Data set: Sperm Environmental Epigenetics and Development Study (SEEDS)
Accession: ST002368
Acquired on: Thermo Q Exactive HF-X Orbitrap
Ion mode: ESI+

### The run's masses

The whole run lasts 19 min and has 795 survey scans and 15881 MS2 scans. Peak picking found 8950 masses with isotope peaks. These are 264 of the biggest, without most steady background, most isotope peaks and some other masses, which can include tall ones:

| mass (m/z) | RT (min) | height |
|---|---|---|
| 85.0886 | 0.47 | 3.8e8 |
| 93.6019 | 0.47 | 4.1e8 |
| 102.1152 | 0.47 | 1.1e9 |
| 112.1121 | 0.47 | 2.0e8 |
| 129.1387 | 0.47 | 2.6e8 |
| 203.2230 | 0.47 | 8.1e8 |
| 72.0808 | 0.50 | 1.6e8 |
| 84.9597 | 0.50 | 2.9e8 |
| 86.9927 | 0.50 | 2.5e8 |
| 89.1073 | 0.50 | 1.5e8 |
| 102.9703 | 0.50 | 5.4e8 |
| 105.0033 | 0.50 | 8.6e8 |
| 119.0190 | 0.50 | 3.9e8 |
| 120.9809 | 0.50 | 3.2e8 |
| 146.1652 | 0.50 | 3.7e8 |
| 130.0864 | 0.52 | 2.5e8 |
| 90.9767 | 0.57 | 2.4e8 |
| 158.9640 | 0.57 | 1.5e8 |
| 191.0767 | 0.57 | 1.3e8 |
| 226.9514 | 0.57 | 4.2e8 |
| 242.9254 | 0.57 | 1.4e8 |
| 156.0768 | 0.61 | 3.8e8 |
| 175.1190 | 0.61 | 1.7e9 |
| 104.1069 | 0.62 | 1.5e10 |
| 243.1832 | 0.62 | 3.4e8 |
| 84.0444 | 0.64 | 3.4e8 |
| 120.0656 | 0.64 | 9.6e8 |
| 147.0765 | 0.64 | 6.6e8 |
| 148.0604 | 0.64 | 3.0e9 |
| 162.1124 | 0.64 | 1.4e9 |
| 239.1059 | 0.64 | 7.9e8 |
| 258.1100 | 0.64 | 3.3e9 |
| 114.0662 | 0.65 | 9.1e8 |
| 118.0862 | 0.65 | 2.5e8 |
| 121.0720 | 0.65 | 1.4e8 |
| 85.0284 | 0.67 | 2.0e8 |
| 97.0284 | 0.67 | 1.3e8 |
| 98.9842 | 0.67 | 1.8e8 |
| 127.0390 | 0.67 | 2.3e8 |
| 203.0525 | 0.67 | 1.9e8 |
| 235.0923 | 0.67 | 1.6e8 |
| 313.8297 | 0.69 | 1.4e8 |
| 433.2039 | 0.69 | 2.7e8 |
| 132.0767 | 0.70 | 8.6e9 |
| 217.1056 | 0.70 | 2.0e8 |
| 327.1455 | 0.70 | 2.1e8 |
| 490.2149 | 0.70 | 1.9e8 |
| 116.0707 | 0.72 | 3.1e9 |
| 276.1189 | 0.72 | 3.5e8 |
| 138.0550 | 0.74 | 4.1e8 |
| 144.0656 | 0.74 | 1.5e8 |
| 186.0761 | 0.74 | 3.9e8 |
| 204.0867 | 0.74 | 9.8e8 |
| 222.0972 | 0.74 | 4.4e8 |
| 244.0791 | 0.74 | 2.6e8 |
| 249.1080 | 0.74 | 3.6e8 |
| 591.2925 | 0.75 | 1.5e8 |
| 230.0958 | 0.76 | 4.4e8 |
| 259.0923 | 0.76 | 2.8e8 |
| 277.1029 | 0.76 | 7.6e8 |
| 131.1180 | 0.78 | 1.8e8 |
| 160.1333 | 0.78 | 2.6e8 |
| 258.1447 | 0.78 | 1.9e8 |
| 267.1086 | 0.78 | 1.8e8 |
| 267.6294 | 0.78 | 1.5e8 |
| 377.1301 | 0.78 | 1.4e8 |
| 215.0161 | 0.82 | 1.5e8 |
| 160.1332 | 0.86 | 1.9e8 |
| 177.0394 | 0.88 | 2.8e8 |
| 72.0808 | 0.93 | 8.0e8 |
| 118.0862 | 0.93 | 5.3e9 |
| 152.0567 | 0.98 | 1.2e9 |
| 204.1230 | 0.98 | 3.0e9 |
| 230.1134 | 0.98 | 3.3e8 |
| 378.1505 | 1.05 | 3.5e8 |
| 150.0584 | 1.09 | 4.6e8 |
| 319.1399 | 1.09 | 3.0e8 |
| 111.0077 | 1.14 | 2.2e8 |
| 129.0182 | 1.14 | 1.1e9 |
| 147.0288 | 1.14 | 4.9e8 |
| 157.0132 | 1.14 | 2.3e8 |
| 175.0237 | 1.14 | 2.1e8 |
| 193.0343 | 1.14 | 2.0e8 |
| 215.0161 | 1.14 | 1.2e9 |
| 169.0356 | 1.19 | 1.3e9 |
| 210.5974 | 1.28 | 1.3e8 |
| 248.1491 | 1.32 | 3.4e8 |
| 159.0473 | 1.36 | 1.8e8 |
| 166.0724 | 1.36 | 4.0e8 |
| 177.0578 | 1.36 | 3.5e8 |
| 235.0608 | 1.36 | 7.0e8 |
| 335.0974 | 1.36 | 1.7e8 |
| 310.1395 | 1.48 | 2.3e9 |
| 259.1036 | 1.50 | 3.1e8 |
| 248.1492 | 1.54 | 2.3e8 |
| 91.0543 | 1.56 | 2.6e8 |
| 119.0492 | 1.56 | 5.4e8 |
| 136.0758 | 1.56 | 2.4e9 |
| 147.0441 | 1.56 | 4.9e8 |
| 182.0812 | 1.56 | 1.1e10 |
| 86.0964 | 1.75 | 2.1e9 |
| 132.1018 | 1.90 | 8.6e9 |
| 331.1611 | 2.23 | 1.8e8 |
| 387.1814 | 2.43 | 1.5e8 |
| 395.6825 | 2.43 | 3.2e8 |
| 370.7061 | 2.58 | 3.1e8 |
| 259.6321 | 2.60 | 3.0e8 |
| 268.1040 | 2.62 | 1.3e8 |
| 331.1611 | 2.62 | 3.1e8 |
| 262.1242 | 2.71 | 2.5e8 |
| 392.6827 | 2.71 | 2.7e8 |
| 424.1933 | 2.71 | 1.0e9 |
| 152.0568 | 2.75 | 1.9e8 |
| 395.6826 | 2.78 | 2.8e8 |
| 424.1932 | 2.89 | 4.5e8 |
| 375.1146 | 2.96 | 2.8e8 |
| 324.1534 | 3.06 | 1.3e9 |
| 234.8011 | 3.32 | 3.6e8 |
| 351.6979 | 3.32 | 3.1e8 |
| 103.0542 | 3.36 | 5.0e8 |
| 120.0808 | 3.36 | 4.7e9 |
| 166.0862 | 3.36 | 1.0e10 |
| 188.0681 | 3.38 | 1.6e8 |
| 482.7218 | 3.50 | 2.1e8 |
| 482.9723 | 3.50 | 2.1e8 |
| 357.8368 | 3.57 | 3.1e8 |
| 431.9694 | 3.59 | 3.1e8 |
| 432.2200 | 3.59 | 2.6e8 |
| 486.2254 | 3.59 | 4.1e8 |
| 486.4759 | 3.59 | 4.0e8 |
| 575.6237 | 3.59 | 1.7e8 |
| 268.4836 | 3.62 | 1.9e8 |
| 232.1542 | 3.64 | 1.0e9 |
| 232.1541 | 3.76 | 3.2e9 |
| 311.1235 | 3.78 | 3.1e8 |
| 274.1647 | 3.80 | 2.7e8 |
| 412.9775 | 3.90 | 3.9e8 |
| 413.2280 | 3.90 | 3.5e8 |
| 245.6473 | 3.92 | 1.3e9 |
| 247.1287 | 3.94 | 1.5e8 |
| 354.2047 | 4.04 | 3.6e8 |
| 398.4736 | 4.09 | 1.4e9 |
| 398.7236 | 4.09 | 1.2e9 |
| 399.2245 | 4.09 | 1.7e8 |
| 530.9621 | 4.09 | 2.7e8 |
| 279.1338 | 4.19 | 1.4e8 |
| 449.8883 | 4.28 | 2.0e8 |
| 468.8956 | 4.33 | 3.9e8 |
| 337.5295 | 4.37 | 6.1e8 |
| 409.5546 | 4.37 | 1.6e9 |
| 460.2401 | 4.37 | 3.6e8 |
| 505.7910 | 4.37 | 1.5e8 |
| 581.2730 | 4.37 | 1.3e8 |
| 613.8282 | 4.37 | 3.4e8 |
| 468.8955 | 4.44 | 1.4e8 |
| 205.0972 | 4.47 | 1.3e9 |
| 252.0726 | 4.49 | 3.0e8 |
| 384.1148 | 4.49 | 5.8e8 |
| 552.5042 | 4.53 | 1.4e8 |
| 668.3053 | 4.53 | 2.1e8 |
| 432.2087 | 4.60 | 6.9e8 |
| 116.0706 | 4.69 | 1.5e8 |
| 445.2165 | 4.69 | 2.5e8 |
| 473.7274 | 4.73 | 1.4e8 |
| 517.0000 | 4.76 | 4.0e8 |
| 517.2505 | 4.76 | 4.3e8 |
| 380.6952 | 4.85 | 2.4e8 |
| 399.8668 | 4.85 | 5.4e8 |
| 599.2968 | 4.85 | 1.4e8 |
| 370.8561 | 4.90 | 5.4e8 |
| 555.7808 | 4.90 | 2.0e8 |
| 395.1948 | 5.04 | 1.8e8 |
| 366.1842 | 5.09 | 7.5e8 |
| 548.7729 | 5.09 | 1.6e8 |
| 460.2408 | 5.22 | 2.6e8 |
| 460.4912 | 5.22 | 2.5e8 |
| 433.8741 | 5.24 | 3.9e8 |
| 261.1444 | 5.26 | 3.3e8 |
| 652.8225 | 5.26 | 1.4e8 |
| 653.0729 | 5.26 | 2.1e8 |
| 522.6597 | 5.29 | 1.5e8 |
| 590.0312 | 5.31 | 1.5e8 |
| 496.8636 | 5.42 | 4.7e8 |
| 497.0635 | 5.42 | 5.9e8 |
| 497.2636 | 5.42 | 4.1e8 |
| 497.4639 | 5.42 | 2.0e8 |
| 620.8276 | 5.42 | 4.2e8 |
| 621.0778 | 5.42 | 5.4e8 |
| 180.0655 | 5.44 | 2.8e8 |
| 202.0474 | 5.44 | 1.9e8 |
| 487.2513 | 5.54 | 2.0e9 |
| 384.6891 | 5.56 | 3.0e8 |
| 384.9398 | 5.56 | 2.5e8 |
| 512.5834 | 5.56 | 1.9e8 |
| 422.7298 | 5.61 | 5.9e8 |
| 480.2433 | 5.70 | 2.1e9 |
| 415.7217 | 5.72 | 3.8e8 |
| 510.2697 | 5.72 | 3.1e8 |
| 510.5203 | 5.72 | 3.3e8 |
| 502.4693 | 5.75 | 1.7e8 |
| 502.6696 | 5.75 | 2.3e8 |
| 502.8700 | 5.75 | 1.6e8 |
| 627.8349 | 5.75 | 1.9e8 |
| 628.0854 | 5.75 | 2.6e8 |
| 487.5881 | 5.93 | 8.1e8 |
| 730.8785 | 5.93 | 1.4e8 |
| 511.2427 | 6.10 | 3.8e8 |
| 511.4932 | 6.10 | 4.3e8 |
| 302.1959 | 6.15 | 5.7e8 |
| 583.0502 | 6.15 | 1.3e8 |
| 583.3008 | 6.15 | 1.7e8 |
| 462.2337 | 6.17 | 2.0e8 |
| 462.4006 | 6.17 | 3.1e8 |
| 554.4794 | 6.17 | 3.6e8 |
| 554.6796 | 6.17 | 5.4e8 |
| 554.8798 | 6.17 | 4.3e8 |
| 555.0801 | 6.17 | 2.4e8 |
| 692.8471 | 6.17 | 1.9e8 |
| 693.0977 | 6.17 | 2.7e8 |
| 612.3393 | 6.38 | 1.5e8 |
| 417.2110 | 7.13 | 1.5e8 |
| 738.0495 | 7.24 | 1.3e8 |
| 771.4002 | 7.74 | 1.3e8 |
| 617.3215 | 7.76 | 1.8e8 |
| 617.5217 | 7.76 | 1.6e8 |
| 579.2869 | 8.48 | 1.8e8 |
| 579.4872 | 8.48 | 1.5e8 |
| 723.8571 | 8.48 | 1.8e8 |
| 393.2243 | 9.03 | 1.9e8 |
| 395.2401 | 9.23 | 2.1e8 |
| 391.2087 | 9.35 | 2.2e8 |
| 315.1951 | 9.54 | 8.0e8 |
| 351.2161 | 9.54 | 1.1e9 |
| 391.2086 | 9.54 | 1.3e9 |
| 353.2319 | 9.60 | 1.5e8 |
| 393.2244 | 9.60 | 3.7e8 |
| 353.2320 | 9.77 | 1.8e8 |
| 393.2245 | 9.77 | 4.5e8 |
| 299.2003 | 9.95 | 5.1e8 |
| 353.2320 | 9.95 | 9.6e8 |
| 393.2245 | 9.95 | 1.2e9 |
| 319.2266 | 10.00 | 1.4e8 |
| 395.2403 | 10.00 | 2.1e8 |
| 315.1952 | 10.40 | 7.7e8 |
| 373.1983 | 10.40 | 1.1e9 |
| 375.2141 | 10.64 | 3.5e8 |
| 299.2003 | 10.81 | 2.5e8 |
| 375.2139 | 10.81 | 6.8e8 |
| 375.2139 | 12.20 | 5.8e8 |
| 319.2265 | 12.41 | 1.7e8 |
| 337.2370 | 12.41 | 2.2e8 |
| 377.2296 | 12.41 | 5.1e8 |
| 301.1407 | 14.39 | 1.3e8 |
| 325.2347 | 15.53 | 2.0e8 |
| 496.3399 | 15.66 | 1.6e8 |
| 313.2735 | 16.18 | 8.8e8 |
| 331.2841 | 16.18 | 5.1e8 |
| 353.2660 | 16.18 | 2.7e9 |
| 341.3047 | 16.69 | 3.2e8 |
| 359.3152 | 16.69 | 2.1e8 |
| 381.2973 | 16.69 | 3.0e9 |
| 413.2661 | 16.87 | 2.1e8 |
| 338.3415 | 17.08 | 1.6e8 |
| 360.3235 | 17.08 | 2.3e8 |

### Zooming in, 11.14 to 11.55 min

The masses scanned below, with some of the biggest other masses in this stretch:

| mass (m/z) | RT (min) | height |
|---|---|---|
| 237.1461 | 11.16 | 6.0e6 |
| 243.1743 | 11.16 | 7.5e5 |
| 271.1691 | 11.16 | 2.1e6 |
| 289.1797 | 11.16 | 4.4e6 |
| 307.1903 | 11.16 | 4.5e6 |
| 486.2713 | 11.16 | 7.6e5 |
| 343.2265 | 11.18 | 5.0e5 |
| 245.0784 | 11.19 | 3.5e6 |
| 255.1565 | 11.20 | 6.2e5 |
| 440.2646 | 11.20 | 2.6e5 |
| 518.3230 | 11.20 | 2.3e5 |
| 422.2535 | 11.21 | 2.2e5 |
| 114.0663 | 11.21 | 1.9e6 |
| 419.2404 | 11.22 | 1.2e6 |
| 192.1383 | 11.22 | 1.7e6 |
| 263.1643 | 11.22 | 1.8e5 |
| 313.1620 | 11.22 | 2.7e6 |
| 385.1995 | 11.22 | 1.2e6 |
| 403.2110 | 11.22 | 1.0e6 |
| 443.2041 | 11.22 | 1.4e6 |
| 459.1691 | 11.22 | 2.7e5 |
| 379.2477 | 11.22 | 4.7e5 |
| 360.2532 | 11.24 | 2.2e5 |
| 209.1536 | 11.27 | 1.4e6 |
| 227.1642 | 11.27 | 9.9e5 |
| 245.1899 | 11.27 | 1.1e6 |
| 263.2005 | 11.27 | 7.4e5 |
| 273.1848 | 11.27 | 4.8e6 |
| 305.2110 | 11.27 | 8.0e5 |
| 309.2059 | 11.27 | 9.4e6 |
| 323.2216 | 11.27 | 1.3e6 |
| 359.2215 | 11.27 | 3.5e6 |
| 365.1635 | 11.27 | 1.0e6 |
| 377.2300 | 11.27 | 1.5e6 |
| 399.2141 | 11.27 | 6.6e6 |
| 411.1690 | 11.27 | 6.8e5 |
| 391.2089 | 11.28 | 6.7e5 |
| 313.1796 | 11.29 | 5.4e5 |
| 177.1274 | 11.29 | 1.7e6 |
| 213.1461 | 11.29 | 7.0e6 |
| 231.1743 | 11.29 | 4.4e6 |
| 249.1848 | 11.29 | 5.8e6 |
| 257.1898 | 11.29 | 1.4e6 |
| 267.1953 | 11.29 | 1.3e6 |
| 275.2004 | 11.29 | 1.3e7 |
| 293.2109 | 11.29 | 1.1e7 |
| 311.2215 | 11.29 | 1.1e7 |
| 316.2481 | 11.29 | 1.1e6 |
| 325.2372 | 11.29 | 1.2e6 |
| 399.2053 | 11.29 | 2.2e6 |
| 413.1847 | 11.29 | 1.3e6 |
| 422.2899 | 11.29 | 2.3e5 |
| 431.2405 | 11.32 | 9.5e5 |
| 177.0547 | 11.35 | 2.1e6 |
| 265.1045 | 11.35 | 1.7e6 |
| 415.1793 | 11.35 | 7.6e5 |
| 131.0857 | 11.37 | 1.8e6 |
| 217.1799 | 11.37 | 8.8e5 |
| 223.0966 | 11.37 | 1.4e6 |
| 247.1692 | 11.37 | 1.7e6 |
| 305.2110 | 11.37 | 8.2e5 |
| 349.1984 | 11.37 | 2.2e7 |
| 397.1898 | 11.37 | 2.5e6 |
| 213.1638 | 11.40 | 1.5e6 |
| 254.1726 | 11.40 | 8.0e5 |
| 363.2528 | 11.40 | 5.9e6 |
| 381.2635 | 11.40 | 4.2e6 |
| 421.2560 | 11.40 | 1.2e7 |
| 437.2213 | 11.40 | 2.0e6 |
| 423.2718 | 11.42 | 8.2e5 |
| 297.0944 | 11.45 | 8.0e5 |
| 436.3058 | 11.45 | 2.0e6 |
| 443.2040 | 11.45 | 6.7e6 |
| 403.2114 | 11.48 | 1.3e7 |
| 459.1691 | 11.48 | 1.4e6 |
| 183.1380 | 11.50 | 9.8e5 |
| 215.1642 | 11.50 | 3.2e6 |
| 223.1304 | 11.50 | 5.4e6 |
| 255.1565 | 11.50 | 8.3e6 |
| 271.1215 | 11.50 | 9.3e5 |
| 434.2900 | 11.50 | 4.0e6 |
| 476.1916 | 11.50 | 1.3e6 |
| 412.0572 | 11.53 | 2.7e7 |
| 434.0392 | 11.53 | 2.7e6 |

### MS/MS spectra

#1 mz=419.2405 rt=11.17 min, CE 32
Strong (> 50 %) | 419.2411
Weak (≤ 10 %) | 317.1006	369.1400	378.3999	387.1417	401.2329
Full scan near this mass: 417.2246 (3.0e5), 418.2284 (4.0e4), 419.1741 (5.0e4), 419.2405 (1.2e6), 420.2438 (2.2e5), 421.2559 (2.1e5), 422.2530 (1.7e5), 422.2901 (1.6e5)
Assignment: Ion formula C22H36NaO6+; adduct and structure open. A better scan would help confirm this.

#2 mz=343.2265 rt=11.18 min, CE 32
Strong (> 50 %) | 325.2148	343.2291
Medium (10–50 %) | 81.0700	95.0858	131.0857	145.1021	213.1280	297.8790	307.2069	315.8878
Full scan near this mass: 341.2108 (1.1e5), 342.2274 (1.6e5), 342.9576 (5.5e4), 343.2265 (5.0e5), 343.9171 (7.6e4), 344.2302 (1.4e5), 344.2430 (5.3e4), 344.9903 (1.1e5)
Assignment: Low-mass fragments fit 131.0857 C10H11+, 95.0858 C7H11+, 81.0700 C6H9+.

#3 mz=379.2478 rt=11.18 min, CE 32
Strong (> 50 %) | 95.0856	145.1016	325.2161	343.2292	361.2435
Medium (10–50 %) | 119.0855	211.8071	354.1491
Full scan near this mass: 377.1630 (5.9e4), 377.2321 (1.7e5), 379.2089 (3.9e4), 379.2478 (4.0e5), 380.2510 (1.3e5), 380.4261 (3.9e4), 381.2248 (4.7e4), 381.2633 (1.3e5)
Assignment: Fragment formulas: 325.2161 C22H29O2+, 145.1016 C11H13+. Ion formula C22H35O5+; adduct and structure open. (p = 0.98)

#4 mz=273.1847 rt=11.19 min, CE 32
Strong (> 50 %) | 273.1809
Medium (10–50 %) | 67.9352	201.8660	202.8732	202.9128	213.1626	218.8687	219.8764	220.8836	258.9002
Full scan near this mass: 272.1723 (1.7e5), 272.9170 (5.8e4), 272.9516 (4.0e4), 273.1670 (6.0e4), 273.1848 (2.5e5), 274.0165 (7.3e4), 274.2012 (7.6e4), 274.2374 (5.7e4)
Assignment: Losses from the precursor: C2H4O2 to 213.1626.

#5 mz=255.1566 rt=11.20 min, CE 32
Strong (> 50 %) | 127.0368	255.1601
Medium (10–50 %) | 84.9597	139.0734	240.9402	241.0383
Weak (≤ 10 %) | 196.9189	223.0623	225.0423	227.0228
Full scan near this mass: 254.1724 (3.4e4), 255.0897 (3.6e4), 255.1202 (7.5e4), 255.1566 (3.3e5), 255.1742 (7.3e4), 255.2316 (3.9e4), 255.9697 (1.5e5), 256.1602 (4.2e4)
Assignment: Unknown.

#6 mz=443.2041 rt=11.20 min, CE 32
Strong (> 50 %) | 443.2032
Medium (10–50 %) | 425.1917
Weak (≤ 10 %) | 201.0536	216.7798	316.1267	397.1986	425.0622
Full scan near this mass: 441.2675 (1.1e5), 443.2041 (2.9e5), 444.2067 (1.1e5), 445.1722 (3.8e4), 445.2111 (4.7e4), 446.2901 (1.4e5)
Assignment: Ion formula probably C23H32NaO7+.

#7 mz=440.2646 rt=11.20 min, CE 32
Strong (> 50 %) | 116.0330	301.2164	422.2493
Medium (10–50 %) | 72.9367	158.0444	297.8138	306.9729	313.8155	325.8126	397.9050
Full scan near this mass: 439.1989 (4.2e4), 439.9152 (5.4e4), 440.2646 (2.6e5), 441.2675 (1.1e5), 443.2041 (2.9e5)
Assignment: Ion formula probably C23H38NO7+. A better scan would help confirm this.

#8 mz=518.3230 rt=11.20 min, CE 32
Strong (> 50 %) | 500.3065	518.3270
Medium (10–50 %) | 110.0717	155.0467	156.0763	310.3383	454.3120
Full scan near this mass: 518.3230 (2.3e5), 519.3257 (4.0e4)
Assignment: Low-mass fragments fit 156.0763 C6H10N3O2+, 110.0717 C5H8N3+.

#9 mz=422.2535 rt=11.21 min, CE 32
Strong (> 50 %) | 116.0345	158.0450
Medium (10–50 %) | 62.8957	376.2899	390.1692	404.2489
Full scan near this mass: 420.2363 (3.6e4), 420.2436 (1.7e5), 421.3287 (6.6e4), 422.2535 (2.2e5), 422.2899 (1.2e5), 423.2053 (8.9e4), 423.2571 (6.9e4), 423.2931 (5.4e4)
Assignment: Assigned ions: 158.0450 C6H8NO4+, 116.0345 C4H6NO3+. Ion formula probably C23H36NO6+. (p = 0.53)

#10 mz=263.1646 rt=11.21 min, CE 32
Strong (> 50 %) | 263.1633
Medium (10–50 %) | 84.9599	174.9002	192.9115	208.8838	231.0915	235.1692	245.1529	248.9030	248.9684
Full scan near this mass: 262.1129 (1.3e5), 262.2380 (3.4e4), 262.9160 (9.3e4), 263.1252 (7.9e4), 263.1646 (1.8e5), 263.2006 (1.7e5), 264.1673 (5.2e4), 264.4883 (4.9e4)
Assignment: Losses from the precursor: CO to 235.1692. The spectrum may be mixed.

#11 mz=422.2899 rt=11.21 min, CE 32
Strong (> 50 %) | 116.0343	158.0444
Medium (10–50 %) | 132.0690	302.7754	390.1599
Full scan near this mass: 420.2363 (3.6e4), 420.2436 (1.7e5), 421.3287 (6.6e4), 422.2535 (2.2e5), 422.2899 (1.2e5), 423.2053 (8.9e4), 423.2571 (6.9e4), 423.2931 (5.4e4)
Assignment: Assigned product ions: 158.0444 C6H8NO4+, 116.0343 C4H6NO3+. Ion formula probably C24H40NO5+. (p = 0.83) The spectrum may be mixed.

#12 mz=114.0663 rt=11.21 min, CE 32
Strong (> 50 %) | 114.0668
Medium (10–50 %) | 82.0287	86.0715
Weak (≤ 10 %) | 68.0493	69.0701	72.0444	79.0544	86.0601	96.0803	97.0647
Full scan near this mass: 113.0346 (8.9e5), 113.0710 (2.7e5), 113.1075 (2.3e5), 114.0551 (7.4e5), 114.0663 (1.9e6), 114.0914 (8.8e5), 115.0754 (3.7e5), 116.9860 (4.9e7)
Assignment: Ion formula C4H8N3O+; adduct and structure open.

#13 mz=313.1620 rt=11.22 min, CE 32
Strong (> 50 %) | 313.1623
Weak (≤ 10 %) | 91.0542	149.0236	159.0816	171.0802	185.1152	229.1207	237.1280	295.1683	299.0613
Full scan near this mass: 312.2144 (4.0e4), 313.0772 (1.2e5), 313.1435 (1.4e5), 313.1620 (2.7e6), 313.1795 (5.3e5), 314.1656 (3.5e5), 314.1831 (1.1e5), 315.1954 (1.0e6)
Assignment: Low-mass fragments fit 91.0542 C7H7+.

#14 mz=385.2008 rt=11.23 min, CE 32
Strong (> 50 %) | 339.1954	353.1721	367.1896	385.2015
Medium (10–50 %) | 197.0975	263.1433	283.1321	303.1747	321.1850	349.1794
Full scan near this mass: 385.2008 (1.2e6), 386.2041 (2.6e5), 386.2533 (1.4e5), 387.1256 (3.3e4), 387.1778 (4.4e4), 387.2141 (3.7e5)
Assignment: Ion formula C23H29O5+; adduct and structure open. (p = 0.99)

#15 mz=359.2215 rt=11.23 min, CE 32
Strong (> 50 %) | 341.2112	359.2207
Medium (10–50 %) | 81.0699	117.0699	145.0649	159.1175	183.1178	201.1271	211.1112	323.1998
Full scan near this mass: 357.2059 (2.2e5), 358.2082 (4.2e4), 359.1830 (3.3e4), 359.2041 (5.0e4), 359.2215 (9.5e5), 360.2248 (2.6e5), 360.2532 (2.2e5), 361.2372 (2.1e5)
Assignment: Ion formula C22H31O4+; adduct and structure open. (p = 1.00)

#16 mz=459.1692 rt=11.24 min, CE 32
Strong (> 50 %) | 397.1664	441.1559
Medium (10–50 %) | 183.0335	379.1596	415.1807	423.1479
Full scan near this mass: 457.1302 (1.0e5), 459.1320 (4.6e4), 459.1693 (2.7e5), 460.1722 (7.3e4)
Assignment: Losses from the precursor: 2 H2O to 423.1479, CO2 to 415.1807.

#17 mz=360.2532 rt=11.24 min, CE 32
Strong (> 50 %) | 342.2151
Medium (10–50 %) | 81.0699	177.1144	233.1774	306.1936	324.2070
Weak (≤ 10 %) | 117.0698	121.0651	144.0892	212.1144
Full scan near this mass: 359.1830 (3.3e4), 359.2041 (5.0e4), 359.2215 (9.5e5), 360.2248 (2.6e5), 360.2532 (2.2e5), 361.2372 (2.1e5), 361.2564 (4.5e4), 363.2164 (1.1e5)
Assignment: Ion formula probably C22H34NO3+. A better scan would help confirm this. The spectrum may be mixed.

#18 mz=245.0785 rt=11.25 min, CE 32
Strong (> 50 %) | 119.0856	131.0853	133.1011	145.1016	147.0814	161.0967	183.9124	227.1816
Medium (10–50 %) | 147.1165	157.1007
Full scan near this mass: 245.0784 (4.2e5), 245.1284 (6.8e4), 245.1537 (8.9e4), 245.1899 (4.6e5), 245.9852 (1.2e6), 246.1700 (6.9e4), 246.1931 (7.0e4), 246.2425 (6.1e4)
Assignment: Low-mass fragments fit 157.1007 C12H13+, 145.1016 C11H13+, 133.1011 C10H13+, 131.0853 C10H11+, 119.0856 C9H11+. The spectrum may be mixed.

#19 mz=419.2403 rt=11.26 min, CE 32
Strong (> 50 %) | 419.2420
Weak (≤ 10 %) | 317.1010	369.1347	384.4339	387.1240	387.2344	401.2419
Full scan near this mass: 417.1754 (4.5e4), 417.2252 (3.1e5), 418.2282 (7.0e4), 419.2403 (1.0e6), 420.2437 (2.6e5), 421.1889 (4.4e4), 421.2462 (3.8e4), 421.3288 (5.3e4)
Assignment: Ion formula probably C22H36NaO6+. A better scan would help confirm this.

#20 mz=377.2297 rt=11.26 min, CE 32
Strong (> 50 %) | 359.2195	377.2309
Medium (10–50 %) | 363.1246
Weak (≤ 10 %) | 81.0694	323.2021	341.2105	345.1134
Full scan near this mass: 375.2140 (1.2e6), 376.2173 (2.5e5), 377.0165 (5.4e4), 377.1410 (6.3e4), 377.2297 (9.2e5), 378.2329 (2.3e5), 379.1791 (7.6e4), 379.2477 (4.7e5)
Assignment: Fragment formulas: 359.2195 C20H32NaO4+, 81.0694 C6H9+. Likely formula C20H34O5 ([M+Na]+, ion C20H34NaO5+). (p = 0.95).
Candidates for C20H34O5 [M+Na]+, with the chance of each: dinoprost, CCCCCC(O)C=CC1C(O)CC(O)C1CC=CCCCC(=O)O (17%) | 5-F2c-IsoP, CCCCCC=CCC1C(O)CC(O)C1C=CC(O)CCCC(=O)O (3%) | CC1(O)CC23CC1CCC2C(C)(O)C1CC(O)C(C)(C)C1(O)C(O)C3 (3%) | not listed (77%)

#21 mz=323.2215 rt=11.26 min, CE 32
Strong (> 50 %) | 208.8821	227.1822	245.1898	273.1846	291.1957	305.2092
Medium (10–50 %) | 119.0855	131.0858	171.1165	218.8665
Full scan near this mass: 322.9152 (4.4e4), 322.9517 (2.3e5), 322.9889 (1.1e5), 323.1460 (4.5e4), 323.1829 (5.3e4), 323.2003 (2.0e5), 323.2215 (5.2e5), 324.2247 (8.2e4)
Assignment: Ion formula C19H31O4+; adduct and structure open. (p = 1.00)

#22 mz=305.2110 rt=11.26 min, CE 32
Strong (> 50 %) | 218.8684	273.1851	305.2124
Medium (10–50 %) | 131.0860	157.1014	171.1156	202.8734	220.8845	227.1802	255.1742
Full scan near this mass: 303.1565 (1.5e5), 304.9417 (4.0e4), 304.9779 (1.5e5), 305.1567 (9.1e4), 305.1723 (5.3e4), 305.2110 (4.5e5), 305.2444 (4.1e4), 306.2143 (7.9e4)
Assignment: Assigned product ions: 273.1851 C18H25O2+, 255.1742 C18H23O+, 227.1802 C17H23+, 131.0860 C10H11+. Ion formula C19H29O3+; adduct and structure open. (p = 0.91)

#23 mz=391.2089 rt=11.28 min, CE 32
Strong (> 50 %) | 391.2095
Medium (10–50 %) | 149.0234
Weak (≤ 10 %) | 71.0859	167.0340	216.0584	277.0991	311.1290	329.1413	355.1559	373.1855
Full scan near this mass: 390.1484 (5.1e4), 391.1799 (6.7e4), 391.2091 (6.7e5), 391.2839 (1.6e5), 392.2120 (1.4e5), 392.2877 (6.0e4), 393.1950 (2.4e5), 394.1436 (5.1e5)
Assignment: Likely formula C20H32O6 ([M+Na]+, ion C20H32NaO6+). A better scan would help confirm this. (p = 0.77)

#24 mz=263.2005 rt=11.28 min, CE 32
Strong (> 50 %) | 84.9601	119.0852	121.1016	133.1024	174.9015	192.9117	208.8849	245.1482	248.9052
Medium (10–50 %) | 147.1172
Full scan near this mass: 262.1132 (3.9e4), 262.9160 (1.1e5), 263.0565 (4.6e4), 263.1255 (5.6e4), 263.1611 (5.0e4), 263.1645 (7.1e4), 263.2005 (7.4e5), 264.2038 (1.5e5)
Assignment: Ion formula C17H27O2+; adduct and structure open.

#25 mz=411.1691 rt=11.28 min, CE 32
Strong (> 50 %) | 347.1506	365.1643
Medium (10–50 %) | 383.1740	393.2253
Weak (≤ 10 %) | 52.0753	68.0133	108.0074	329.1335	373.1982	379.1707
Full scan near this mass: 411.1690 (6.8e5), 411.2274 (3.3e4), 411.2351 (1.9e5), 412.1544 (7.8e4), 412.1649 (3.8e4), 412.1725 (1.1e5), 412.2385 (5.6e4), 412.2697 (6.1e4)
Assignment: Losses from the precursor: CO to 383.1740, CH2O2 to 365.1643. Low-mass fragments fit 68.0133 C3H2NO+.

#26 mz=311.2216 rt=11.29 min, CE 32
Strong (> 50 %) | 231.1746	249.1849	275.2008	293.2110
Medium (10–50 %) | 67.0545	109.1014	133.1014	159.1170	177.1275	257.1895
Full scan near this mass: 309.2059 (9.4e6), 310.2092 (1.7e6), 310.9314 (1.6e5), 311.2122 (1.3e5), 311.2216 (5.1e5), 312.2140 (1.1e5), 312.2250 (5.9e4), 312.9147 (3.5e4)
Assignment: Fragment formulas: 293.2110 C18H29O3+, 275.2008 C18H27O2+, 249.1849 C16H25O2+, 231.1746 C16H23O+. Ion formula C18H31O4+; adduct and structure open. (p = 1.00)

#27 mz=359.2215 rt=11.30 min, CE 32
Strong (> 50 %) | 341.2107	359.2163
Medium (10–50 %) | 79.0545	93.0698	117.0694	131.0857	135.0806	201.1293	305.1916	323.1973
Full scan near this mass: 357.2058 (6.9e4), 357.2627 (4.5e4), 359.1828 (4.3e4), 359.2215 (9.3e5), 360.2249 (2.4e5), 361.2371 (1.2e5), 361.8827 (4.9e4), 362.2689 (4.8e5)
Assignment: Losses from the precursor: H2O to 341.2107. Low-mass fragments fit 135.0806 C9H11O+, 131.0857 C10H11+, 117.0694 C9H9+, 93.0698 C7H9+, 79.0545 C6H7+.

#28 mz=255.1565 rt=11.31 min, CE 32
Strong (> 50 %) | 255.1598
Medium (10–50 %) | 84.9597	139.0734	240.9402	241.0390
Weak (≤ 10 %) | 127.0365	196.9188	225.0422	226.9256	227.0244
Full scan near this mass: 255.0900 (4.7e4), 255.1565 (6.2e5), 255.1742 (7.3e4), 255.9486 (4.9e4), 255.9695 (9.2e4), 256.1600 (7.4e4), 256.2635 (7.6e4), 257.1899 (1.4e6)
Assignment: Ion formula probably C18H21O+. The selected precursor is its M+2 isotope peak.

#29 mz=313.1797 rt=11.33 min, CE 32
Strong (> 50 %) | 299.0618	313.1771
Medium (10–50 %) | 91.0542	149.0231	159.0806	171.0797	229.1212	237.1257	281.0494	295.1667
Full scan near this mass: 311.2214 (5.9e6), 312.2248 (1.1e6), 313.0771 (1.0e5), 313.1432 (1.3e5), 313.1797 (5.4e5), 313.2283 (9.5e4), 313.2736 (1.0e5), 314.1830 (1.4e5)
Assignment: Low-mass fragments fit 91.0542 C7H7+. The spectrum may be mixed.

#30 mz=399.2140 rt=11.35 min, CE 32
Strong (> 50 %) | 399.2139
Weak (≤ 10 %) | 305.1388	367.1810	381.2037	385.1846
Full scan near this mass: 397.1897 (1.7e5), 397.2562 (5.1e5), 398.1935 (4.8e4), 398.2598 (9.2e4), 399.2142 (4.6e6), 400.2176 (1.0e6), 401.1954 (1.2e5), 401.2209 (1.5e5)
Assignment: Likely formula C22H32O5 ([M+Na]+, ion C22H32NaO5+). (p = 0.71).
Candidates for C22H32O5 [M+Na]+, with the chance of each: 14-epi-14-D4t-NeuroP, CCC=CCC=CCC(O)C=CC1C(=O)CC(O)C1CC=CCCC(=O)O (4%) | 17-hydroxy-E4-neuroprostane, CCC=CCC(O)C=CC1C(O)CC(=O)C1CC=CCC=CCCC(=O)O (4%) | CCC=CCC=CCC1C(=O)CC(O)C1C=CC(O)CC=CCCC(=O)O (3%) | not listed (89%)

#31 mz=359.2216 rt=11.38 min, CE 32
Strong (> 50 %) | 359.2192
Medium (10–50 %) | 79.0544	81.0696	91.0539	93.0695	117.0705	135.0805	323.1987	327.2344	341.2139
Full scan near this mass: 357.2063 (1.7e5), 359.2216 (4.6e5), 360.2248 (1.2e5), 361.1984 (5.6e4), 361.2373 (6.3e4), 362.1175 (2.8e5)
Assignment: Low-mass fragments fit 135.0805 C9H11O+, 117.0705 C9H9+, 93.0695 C7H9+, 91.0539 C7H7+, 81.0696 C6H9+.

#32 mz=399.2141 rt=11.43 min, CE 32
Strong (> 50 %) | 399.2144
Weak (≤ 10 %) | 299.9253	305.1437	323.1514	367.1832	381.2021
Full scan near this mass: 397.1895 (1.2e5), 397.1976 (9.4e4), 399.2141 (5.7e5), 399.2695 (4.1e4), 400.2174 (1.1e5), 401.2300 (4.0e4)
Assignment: Ion formula probably C22H32NaO5+.

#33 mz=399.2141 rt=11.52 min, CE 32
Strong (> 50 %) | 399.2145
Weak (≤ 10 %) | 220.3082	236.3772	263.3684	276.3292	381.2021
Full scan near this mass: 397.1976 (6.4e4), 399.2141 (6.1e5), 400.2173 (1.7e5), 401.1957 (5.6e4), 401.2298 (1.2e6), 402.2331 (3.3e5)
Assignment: Ion formula C22H32NaO5+; adduct and structure open. A better scan would help confirm this.

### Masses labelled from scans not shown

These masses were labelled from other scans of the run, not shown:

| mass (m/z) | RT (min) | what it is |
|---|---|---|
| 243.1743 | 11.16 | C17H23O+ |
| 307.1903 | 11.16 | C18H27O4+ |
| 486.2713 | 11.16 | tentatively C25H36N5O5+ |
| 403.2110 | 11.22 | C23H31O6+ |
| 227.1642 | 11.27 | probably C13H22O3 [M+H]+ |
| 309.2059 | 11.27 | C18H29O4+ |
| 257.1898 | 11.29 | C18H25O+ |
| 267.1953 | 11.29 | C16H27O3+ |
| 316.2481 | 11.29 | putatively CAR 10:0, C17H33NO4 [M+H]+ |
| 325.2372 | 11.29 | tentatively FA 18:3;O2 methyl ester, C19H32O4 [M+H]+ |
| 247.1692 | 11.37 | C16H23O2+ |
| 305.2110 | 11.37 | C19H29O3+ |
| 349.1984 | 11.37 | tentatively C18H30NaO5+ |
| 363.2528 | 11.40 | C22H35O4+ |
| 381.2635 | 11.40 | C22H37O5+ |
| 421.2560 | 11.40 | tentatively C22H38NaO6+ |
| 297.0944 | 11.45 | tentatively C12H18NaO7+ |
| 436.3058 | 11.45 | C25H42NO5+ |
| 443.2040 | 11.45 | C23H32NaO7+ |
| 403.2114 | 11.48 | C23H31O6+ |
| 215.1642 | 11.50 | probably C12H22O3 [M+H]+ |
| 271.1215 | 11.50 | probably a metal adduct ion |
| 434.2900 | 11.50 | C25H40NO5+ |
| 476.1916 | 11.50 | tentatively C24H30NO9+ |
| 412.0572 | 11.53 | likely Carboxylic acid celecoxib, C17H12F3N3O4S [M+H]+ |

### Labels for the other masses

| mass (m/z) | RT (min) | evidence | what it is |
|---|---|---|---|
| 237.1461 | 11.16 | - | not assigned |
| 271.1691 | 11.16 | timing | probably [M+H-2H2O]+ of the molecule that gives 307.1903 (C18H26O4) |
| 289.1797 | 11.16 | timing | probably [M+H-H2O]+ of the molecule that gives 307.1903 (C18H26O4) |
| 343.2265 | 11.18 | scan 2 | not assigned |
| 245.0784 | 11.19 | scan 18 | not assigned |
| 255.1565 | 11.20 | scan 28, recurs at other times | perhaps an isotope peak of C18H21O+ (perhaps background, or a peak's tail) |
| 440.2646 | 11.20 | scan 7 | tentatively C23H38NO7+ |
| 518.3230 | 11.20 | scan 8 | not assigned |
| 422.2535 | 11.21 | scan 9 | tentatively C23H36NO6+ |
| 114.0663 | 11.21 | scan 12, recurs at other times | probably C4H8N3O+ (perhaps background, or a peak's tail) |
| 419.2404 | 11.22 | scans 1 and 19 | probably C22H36NaO6+ |
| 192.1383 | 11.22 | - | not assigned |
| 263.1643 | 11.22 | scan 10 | not assigned |
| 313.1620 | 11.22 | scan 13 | not assigned |
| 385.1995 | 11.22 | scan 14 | C23H29O5+ |
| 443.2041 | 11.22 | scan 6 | tentatively C23H32NaO7+ |
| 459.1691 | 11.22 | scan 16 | not assigned |
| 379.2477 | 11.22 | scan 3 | C22H35O5+ |
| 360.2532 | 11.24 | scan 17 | tentatively C22H34NO3+ (the spectrum may be mixed) |
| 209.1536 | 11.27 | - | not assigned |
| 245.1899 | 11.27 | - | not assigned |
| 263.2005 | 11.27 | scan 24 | probably C17H27O2+ |
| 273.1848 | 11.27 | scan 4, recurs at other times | not assigned (perhaps background, or a peak's tail) |
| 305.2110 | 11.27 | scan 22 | C19H29O3+ |
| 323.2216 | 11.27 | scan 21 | C19H31O4+ |
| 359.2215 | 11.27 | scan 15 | C22H31O4+ |
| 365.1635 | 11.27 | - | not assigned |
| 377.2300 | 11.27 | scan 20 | probably C20H34O5 [M+Na]+ |
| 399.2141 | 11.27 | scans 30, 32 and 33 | probably C22H32O5 [M+Na]+ |
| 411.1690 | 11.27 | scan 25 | not assigned |
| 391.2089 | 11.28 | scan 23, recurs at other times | probably C20H32O6 [M+Na]+ (perhaps background, or a peak's tail) |
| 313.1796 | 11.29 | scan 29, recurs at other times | not assigned (perhaps background, or a peak's tail) |
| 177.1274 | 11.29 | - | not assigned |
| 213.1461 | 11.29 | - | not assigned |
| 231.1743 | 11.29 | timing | probably [M+H-2H2O]+ of the molecule that gives 267.1953 (C16H26O3) |
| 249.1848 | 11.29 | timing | probably [M+H-H2O]+ of the molecule that gives 267.1953 (C16H26O3) |
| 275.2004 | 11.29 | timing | probably [M+H-2H2O]+ of the molecule that gives 311.2215 (C18H30O4) |
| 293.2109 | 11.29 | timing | probably [M+H-H2O]+ of the molecule that gives 311.2215 (C18H30O4) |
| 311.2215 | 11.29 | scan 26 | C18H31O4+, which with 293.2109 and 275.2004 fits [M+H]+ of C18H30O4 |
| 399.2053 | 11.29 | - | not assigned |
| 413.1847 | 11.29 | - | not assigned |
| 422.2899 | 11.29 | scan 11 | tentatively C24H40NO5+ (the spectrum may be mixed) |
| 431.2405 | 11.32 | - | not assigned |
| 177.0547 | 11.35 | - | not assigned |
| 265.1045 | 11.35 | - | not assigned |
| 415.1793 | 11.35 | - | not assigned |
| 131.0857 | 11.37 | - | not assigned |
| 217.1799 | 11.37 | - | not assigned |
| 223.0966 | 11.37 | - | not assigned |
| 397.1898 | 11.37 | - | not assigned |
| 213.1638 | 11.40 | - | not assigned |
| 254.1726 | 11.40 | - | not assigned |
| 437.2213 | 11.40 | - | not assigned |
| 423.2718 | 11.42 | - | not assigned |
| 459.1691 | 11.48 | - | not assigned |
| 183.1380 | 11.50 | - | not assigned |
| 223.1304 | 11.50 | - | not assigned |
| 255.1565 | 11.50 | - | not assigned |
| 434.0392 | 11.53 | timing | probably [M+Na]+ of the molecule that gives 412.0572 (likely Carboxylic acid celecoxib) |

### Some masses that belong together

- At 11.16 min, 3 masses probably come from one molecule, C18H26O4: 307.1903 [M+H]+, 289.1797 [M+H-H2O]+ and 271.1691 [M+H-2H2O]+.
- At 11.29 min, 3 masses probably come from one molecule, C18H30O4: 311.2215 [M+H]+, 293.2109 [M+H-H2O]+ and 275.2004 [M+H-2H2O]+.
- At 11.29 min, 3 masses probably come from one molecule, C16H26O3: 267.1953 [M+H]+, 249.1848 [M+H-H2O]+ and 231.1743 [M+H-2H2O]+.
- At 11.53 min, 2 masses probably come from one molecule, likely Carboxylic acid celecoxib (C17H12F3N3O4S): 412.0572 [M+H]+ and 434.0392 [M+Na]+.